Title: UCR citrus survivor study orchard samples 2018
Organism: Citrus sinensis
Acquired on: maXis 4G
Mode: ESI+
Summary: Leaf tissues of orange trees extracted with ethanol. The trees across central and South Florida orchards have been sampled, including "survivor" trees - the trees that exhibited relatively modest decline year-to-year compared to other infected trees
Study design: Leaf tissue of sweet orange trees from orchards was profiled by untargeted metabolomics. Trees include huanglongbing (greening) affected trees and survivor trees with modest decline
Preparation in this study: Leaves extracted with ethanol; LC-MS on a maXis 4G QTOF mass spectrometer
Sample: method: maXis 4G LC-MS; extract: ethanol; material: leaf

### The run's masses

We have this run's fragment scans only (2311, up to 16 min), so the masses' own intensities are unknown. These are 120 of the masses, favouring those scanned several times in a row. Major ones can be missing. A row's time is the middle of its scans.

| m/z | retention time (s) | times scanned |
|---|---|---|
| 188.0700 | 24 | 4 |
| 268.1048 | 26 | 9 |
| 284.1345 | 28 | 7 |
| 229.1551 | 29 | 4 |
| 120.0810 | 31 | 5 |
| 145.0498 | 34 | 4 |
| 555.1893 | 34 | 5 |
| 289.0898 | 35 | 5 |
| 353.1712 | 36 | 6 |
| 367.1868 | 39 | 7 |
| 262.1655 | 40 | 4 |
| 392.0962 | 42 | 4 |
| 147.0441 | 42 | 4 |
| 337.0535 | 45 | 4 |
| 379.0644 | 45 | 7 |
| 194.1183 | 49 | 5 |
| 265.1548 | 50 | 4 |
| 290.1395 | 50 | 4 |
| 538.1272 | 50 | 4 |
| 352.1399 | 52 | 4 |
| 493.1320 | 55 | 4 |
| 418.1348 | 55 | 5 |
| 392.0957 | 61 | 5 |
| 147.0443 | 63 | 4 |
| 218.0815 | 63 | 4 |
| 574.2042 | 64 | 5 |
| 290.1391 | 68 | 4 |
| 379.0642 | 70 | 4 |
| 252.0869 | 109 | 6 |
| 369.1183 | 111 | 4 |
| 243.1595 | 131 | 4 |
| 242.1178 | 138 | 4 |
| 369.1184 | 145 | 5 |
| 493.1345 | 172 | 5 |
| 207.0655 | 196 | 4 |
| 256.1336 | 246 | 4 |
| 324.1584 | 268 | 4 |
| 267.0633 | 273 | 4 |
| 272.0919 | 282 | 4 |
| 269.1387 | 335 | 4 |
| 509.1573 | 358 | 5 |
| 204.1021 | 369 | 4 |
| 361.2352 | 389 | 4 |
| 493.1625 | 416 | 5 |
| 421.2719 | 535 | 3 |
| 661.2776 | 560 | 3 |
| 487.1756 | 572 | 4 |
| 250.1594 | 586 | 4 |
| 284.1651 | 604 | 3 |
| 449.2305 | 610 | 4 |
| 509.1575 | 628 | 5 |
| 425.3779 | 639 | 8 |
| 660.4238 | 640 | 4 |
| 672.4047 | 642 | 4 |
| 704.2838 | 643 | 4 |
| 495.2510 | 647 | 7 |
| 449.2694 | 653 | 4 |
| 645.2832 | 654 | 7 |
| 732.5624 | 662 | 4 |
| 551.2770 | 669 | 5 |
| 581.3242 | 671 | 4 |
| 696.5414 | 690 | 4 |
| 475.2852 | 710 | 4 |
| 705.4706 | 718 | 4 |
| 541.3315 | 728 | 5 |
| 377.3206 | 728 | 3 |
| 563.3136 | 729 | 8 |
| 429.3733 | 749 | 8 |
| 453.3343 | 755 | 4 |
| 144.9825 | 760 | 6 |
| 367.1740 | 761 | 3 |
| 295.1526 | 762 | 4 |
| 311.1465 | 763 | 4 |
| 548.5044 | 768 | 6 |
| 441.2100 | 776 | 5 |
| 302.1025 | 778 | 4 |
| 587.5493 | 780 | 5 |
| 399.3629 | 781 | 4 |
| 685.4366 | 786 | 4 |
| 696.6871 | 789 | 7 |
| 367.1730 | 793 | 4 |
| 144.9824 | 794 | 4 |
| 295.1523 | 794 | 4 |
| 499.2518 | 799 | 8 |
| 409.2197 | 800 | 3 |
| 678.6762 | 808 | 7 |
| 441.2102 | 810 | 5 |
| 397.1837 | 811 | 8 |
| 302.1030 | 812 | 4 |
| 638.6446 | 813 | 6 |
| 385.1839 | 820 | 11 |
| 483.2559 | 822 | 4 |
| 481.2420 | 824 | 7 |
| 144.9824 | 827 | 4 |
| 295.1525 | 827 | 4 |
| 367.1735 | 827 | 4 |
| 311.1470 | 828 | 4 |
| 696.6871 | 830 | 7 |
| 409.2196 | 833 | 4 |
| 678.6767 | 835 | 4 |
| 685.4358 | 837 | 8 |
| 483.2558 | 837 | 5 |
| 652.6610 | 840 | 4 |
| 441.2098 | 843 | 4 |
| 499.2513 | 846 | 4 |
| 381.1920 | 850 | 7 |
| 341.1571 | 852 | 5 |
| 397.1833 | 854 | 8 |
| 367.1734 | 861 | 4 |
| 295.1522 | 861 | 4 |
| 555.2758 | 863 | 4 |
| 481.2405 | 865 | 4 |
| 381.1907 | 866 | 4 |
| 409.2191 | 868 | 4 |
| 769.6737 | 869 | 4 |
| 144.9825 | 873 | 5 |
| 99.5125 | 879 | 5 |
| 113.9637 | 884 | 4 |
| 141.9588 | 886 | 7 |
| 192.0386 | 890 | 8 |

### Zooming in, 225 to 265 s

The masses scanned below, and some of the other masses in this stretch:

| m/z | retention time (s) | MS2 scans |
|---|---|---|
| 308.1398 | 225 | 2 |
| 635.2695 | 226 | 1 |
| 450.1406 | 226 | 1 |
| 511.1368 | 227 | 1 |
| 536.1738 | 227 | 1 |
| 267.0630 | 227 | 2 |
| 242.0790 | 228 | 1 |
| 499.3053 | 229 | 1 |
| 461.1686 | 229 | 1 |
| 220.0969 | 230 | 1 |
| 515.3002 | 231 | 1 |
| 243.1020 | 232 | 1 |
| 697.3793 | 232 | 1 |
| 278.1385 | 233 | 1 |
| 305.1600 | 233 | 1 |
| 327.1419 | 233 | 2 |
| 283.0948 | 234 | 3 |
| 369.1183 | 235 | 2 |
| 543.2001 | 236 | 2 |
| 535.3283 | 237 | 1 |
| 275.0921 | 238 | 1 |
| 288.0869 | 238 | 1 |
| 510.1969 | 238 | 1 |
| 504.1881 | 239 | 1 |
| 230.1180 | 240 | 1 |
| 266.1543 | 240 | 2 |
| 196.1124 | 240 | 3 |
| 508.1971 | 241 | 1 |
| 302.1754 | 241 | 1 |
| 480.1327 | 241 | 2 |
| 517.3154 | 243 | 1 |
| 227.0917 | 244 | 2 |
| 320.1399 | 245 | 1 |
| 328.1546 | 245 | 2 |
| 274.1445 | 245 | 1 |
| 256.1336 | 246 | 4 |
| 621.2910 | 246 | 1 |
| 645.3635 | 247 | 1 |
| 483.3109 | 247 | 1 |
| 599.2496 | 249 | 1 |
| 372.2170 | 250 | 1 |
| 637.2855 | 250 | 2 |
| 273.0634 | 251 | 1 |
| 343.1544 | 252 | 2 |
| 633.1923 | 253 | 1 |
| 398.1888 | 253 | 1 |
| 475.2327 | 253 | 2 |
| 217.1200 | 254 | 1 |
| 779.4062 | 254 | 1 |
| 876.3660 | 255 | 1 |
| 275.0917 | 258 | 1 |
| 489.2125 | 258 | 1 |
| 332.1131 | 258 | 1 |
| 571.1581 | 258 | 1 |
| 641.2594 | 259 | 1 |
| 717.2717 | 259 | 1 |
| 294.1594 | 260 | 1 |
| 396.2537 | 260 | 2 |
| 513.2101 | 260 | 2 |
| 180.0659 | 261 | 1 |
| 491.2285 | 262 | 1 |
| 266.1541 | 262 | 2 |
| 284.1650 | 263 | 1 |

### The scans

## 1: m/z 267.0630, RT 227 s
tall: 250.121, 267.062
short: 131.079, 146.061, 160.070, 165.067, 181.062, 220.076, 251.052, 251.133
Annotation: Composition C14H12NaO4+; not identified further. This ion alone may not settle the call.

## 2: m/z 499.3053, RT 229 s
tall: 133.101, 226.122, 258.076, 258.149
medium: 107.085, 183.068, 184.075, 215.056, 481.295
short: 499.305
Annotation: Mass differences fit H2O to 481.295. Fragments with one fitting formula: 133.101 C10H13+, 107.085 C8H11+. Ranked ion formulas (unconfirmed): C29H40N4NaO2+, score 0.09. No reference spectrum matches.

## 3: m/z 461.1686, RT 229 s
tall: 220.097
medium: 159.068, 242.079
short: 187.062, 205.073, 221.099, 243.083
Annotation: No formula scored well. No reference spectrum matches.

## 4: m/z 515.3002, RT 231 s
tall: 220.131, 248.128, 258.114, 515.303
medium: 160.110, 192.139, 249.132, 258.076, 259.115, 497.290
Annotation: Mass differences fit H2O to 497.290. No formula scored well. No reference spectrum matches.

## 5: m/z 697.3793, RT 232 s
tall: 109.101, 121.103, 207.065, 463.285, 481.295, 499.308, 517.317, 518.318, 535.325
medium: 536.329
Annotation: Composition C36H57O13+; not identified further.

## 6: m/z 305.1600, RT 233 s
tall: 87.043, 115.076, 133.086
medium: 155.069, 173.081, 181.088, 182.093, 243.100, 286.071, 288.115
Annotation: Best ion formula, uncertain: C14H25O7+. Estimated probability 0.82.
Annotated peaks:
  m/z 87.043 C4H7O2+
  m/z 115.076 C6H11O2+
  m/z 133.086 C6H13O3+
  m/z 173.081 C8H13O4+
  m/z 182.093 C10H14O3+•

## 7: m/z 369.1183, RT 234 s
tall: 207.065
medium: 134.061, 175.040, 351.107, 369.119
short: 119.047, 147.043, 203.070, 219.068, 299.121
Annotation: Likely formula C17H20O9 ([M+H]+, ion C17H21O9+). Estimated probability 0.86. Class: Cinnamic acids and derivatives.
Annotated peaks:
  m/z 175.040 C10H7O3+
  m/z 203.070 C12H11O3+
  m/z 207.065 C11H11O4+
  m/z 351.107 C17H19O8+ (H2O lost)
  m/z 369.119 C17H21O9+ precursor

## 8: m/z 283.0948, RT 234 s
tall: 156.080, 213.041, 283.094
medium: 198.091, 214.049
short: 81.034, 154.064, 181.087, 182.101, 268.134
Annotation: Composition C15H16NaO4+; not identified further. This ion alone may not settle the call. Much of the strong signal is not assigned to this ion.

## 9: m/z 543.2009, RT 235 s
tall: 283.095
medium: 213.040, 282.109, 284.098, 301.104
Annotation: Composition C30H32NaO8+; not identified further.

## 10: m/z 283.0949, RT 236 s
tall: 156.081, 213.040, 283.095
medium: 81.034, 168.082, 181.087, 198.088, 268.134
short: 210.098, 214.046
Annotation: Fragments with one fitting formula: 81.034 C5H5O+. No formula scored well. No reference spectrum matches.

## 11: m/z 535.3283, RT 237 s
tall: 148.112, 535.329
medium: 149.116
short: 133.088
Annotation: Tentatively Sanjoinine A, CC(C)CC1N=C(O)C(NC(=O)C(Cc2ccccc2)N(C)C)C(C(C)C)Oc2ccc(cc2)C=CN=C1O or a related isomer (C31H42N4O4, [M+H]+). Estimated probability 0.54.
Ranked candidates for C31H42N4O4 [M+H]+:
  Sanjoinine A, CC(C)CC1N=C(O)C(NC(=O)C(Cc2ccccc2)N(C)C)C(C(C)C)Oc2ccc(cc2)C=CN=C1O, p=0.20
  Sanjoinine Ah1, CCC(C)C1NC(=O)C(NC(=O)C(Cc2ccccc2)N(C)C)C(C(C)C)Oc2ccc(cc2)C=CNC1=O, p=0.05
  something else, p=0.75
Annotated peaks:
  m/z 148.112 C10H14N+
  m/z 535.329 C31H43N4O4+ precursor

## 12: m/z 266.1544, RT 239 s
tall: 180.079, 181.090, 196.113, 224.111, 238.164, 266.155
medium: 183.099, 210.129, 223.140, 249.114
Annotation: Likely formula C18H19NO ([M+H]+, ion C18H20NO+). Much of the strong signal is not assigned to this ion.

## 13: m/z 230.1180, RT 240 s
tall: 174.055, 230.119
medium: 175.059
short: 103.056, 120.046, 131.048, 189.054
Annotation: Likely formula C14H15NO2 ([M+H]+, ion C14H16NO2+). Estimated probability 0.81.
Annotated peaks:
  m/z 131.048 C9H7O+ (C5H9NO lost)
  m/z 174.055 C10H8NO2+ (C4H8 lost)
  m/z 230.119 C14H16NO2+ precursor

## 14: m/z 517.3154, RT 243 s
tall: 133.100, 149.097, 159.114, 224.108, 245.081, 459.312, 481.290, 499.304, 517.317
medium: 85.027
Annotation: Mass differences fit H2O to 499.304. No formula scored well. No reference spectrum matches.

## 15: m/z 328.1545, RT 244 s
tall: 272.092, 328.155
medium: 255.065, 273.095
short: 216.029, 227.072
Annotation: Likely formula C19H21NO4 ([M+H]+, ion C19H22NO4+). This scan alone may not settle the call. Estimated probability 0.76.
Annotated peaks:
  m/z 216.029 C11H6NO4+
  m/z 255.065 C15H11O4+ (C4H11N lost)
  m/z 272.092 C15H14NO4+ (C4H8 lost)
  m/z 328.155 C19H22NO4+ precursor

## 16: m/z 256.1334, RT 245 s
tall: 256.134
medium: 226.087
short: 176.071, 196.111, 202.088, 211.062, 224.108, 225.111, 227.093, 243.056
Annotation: Best ion formula, uncertain: C16H18NO2+. This scan alone may not settle the call. Estimated probability 0.87.
Ranked candidates for C16H17NO2 [M+H]+:
  Carbazomycin A, COc1c(C)c(C)c2[nH]c3ccccc3c2c1OC, p=0.16
  N-Methylschinifoline, C=C(C)C=Cc1c(OC)c2ccccc2n(C)c1=O, p=0.10
  1,2-dimethoxy-3,4-dimethyl-9H-carbazole, COc1c(C)c(C)c2c([nH]c3ccccc32)c1OC, p=0.03
  something else, p=0.71
Annotated peaks:
  m/z 176.071 C10H10NO2+ (C6H8 lost)
  m/z 224.108 C15H14NO+ (CH4O lost)
  m/z 226.087 C14H12NO2+ (C2H6 lost)
  m/z 256.134 C16H18NO2+ precursor

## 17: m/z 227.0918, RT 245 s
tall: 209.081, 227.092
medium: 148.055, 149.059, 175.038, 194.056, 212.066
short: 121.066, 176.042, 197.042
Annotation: Composition C11H15O5+; not identified further.

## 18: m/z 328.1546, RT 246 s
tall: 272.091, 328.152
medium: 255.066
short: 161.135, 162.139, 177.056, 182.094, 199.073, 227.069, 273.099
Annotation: Mass differences fit C4H8 to 272.091. Ranked ion formulas (unconfirmed): C19H22NO4+, score 0.71. If right, neutral C19H21NO4, [M+H]+. If C19H22NO4+: peaks explained: 272.091 C15H14NO4+, 255.066 C15H11O4+. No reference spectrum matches.

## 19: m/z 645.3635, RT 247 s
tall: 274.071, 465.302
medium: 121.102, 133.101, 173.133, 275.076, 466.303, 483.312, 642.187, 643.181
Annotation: Best ion formula, uncertain: C36H53O10+.

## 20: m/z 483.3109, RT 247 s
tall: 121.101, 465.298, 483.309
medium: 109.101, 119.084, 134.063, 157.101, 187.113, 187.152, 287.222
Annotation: Best ion formula, uncertain: C30H43O5+. May be an in-source fragment.

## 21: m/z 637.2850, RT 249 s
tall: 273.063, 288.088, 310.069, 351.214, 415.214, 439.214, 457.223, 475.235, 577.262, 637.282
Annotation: Mass differences fit C6H12O6 to 457.223. No formula scored well. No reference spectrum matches.

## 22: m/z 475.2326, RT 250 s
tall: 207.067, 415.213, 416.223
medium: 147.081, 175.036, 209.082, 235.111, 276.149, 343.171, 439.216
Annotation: Best ion formula, uncertain: C26H35O8+. This scan alone may not settle the call.

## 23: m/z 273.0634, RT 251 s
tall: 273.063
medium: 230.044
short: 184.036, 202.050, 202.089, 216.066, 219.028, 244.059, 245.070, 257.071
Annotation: No formula scored well. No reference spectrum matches.

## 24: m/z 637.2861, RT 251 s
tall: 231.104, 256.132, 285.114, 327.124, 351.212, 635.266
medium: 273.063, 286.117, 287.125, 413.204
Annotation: Composition C32H45O13+; not identified further. This scan alone may not settle the call.

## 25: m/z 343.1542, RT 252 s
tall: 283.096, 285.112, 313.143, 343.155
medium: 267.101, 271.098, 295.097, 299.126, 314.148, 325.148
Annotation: Best ion formula, uncertain: C20H23O5+. This scan alone may not settle the call. Estimated probability 0.86.
Annotated peaks:
  m/z 267.101 C17H15O3+ (C3H8O2 lost)
  m/z 283.096 C17H15O4+ (C3H8O lost)
  m/z 285.112 C17H17O4+ (C3H6O lost)
  m/z 295.097 C18H15O4+
  m/z 313.143 C19H21O4+ (CH2O lost)
  m/z 343.155 C20H23O5+ precursor

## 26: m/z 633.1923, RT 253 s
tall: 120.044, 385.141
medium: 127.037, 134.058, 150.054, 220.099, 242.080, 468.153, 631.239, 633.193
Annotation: No formula scored well. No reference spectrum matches.

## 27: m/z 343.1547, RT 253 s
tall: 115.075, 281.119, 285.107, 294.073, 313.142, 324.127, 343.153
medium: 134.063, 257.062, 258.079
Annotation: Best ion formula, uncertain: C20H23O5+. Much of the strong signal is not assigned to this ion.

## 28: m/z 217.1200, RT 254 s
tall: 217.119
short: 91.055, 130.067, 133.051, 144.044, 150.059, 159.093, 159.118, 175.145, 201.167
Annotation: Composition C12H18NaO2+; not identified further. This ion alone may not settle the call.

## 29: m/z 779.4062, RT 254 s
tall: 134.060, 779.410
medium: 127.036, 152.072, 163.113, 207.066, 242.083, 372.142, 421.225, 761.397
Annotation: Likely formula C37H56N8O9 ([M+Na]+, ion C37H56N8NaO9+). This ion alone may not settle the call. Estimated probability 0.72.
Annotated peaks:
  m/z 134.060 C8H8NO+
  m/z 207.066 C12H7N4+
  m/z 242.083 C17H10N2+•
  m/z 761.397 C37H54N8NaO8+ (H2O lost)
  m/z 779.410 C37H56N8NaO9+ precursor

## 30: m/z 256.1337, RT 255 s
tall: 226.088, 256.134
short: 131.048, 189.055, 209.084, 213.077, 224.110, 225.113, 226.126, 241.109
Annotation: Best ion formula, uncertain: C16H18NO2+.

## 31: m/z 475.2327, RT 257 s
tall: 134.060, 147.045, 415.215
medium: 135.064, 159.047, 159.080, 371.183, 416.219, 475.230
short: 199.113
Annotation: Best ion formula, uncertain: C26H35O8+. This scan alone may not settle the call.

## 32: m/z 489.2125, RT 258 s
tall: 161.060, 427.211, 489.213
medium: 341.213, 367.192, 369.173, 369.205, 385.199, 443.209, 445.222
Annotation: Likely formula C26H32O9 ([M+H]+, ion C26H33O9+). Estimated probability 0.71.
Ranked candidates for C26H32O9 [M+H]+:
  Limonoate A-ring-lactone, CC1(C)OC2CC(=O)OCC23C1CC(=O)C1(C)C3CCC(C)(C(O)c2ccoc2)C12OC2C(=O)O, p=0.14
  isolimonoic acid, CC1(C)OCC2(C(O)CC(=O)O)C1CC(=O)C1(C)C2CCC2(C)C(c3ccoc3)OC(=O)C3OC321, p=0.12
  Ichangin, CC(C)(O)C1CC(=O)C2(C)C(CCC3(C)C(c4ccoc4)OC(=O)C4OC432)C12COC(=O)CC2O, p=0.06
  CC1(C)OC(CC(=O)O)C2(CO)C1CC(=O)C1(C)C2CCC2(C)C(c3ccoc3)OC(=O)C3OC321, p=0.03
  something else, p=0.65
Annotated peaks:
  m/z 161.060 C10H9O2+
  m/z 341.213 C22H29O3+
  m/z 367.192 C23H27O4+
  m/z 427.211 C25H31O6+ (CH2O3 lost)
  m/z 445.222 C25H33O7+ (CO2 lost)
  m/z 489.213 C26H33O9+ precursor

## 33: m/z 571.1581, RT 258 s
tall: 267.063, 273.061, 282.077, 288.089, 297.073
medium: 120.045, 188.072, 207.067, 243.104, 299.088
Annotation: Composition C30H28NaO10+; not identified further. This ion alone may not settle the call.

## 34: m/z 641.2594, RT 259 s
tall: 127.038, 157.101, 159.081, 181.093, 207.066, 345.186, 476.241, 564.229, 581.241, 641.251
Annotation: Fragments with one fitting formula: 157.101 C12H13+. No formula scored well. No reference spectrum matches.

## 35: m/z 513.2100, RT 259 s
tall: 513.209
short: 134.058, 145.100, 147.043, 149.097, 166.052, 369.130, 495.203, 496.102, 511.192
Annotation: Best ion formula, uncertain: C26H34NaO9+. This scan alone may not settle the call.

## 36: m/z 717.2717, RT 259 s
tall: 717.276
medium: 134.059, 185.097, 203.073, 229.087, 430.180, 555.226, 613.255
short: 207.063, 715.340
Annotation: Best ion formula, uncertain: C34H46NaO15+. This scan alone may not settle the call.

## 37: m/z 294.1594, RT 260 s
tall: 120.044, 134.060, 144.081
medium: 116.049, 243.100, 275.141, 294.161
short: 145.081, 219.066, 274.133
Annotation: Best ion formula, uncertain: C18H20N3O+. This scan alone may not settle the call. Estimated probability 0.76.
Annotated peaks:
  m/z 116.049 C8H6N+
  m/z 120.044 C7H6NO+
  m/z 134.060 C8H8NO+
  m/z 144.081 C10H10N+
  m/z 294.161 C18H20N3O+ precursor

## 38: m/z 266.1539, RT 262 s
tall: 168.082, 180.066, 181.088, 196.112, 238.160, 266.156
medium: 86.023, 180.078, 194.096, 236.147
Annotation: Composition C18H20NO+; not identified further. This scan alone may not settle the call.

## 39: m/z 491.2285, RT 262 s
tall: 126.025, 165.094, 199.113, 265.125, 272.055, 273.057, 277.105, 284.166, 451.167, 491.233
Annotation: No formula scored well. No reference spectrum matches.

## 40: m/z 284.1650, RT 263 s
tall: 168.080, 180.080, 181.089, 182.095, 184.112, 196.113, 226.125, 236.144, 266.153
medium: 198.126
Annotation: Composition C18H22NO2+; not identified further. This scan alone may not settle the call. Estimated probability 0.95.
Annotated peaks:
  m/z 168.080 C12H10N+
  m/z 180.080 C13H10N+
  m/z 181.089 C13H11N+•
  m/z 184.112 C13H14N+
  m/z 196.113 C14H14N+ (C4H8O2 lost)
  m/z 236.144 C17H18N+ (CH4O2 lost)
  m/z 266.153 C18H20NO+ (H2O lost)

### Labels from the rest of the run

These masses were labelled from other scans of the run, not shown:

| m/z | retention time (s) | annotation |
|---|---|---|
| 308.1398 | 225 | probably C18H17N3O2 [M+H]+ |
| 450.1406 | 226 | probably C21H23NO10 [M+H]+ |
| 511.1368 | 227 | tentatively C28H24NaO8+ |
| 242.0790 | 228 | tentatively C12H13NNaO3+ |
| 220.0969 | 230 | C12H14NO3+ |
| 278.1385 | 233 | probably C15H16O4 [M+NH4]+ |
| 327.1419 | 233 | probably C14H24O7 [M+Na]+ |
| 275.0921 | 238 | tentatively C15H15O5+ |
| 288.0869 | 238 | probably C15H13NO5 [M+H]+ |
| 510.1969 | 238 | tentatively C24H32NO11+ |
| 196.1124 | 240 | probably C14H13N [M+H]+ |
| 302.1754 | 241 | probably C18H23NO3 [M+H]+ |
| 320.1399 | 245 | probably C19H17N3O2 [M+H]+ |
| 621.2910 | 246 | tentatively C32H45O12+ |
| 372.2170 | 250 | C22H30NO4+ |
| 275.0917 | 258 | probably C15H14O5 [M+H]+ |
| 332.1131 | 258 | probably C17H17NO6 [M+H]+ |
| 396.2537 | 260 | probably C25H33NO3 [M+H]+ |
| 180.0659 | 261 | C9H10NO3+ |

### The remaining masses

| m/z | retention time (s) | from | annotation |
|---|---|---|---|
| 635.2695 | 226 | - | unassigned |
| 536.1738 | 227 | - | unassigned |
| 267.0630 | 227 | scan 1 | probably C14H12NaO4+ |
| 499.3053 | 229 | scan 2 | unassigned |
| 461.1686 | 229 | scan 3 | unassigned |
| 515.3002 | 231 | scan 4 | unassigned |
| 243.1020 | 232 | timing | probably [M+H-H2O]+ of the molecule that gives 278.1385 (C15H16O4) |
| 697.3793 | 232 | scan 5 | probably C36H57O13+ |
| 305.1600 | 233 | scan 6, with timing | probably [M+H]+ of the molecule that gives 327.1419 (C14H24O7) |
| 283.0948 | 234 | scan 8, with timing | probably [M+Na]+ of the molecule that gives 278.1385 (C15H16O4) |
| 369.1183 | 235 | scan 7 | probably C17H20O9 [M+H]+ |
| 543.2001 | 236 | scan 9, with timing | probably [2M+Na]+ of the molecule that gives 278.1385 (C15H16O4) |
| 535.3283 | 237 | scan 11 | tentatively Sanjoinine A or an isomer, C31H42N4O4 [M+H]+ |
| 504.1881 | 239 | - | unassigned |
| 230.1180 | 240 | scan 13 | probably C14H15NO2 [M+H]+ |
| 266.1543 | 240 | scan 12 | probably C18H19NO [M+H]+ (the spectrum may be mixed) |
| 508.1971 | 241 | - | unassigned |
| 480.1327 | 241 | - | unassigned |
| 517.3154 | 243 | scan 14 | unassigned |
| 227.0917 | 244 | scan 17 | probably C11H15O5+ |
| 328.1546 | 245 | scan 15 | probably C19H21NO4 [M+H]+ |
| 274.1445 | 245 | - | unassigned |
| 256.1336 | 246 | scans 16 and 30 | tentatively C16H18NO2+ |
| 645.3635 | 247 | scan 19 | tentatively C36H53O10+ |
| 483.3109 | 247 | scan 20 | tentatively C30H43O5+ |
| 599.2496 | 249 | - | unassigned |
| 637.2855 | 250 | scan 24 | probably C32H45O13+ |
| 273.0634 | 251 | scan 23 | unassigned |
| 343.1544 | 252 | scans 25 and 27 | tentatively C20H23O5+ |
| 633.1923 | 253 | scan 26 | unassigned |
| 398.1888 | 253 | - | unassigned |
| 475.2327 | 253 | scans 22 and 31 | tentatively C26H35O8+ |
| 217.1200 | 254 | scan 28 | probably C12H18NaO2+ |
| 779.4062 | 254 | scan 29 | probably C37H56N8O9 [M+Na]+ |
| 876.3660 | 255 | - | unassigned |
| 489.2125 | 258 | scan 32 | probably C26H32O9 [M+H]+ |
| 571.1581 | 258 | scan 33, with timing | probably [2M+Na]+ of the molecule that gives 275.0917 (C15H14O5) |
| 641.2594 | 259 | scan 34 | unassigned |
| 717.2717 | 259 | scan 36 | tentatively C34H46NaO15+ |
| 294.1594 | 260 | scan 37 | tentatively C18H20N3O+ |
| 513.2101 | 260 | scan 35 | tentatively C26H34NaO9+ |
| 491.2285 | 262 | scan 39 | unassigned |
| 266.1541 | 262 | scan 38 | probably C18H20NO+ |
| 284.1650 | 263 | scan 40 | probably C18H22NO2+ |

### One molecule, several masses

- At 233 s, 4 masses probably come from one molecule, C15H16O4: 278.1385 [M+NH4]+, 283.0948 [M+Na]+, 243.1020 [M+H-H2O]+ and 543.2001 [2M+Na]+.
- At 233 s, 2 masses probably come from one molecule, C14H24O7: 327.1419 [M+Na]+ and 305.1600 [M+H]+.
- At 258 s, 2 masses probably come from one molecule, C15H14O5: 275.0917 [M+H]+ and 571.1581 [2M+Na]+.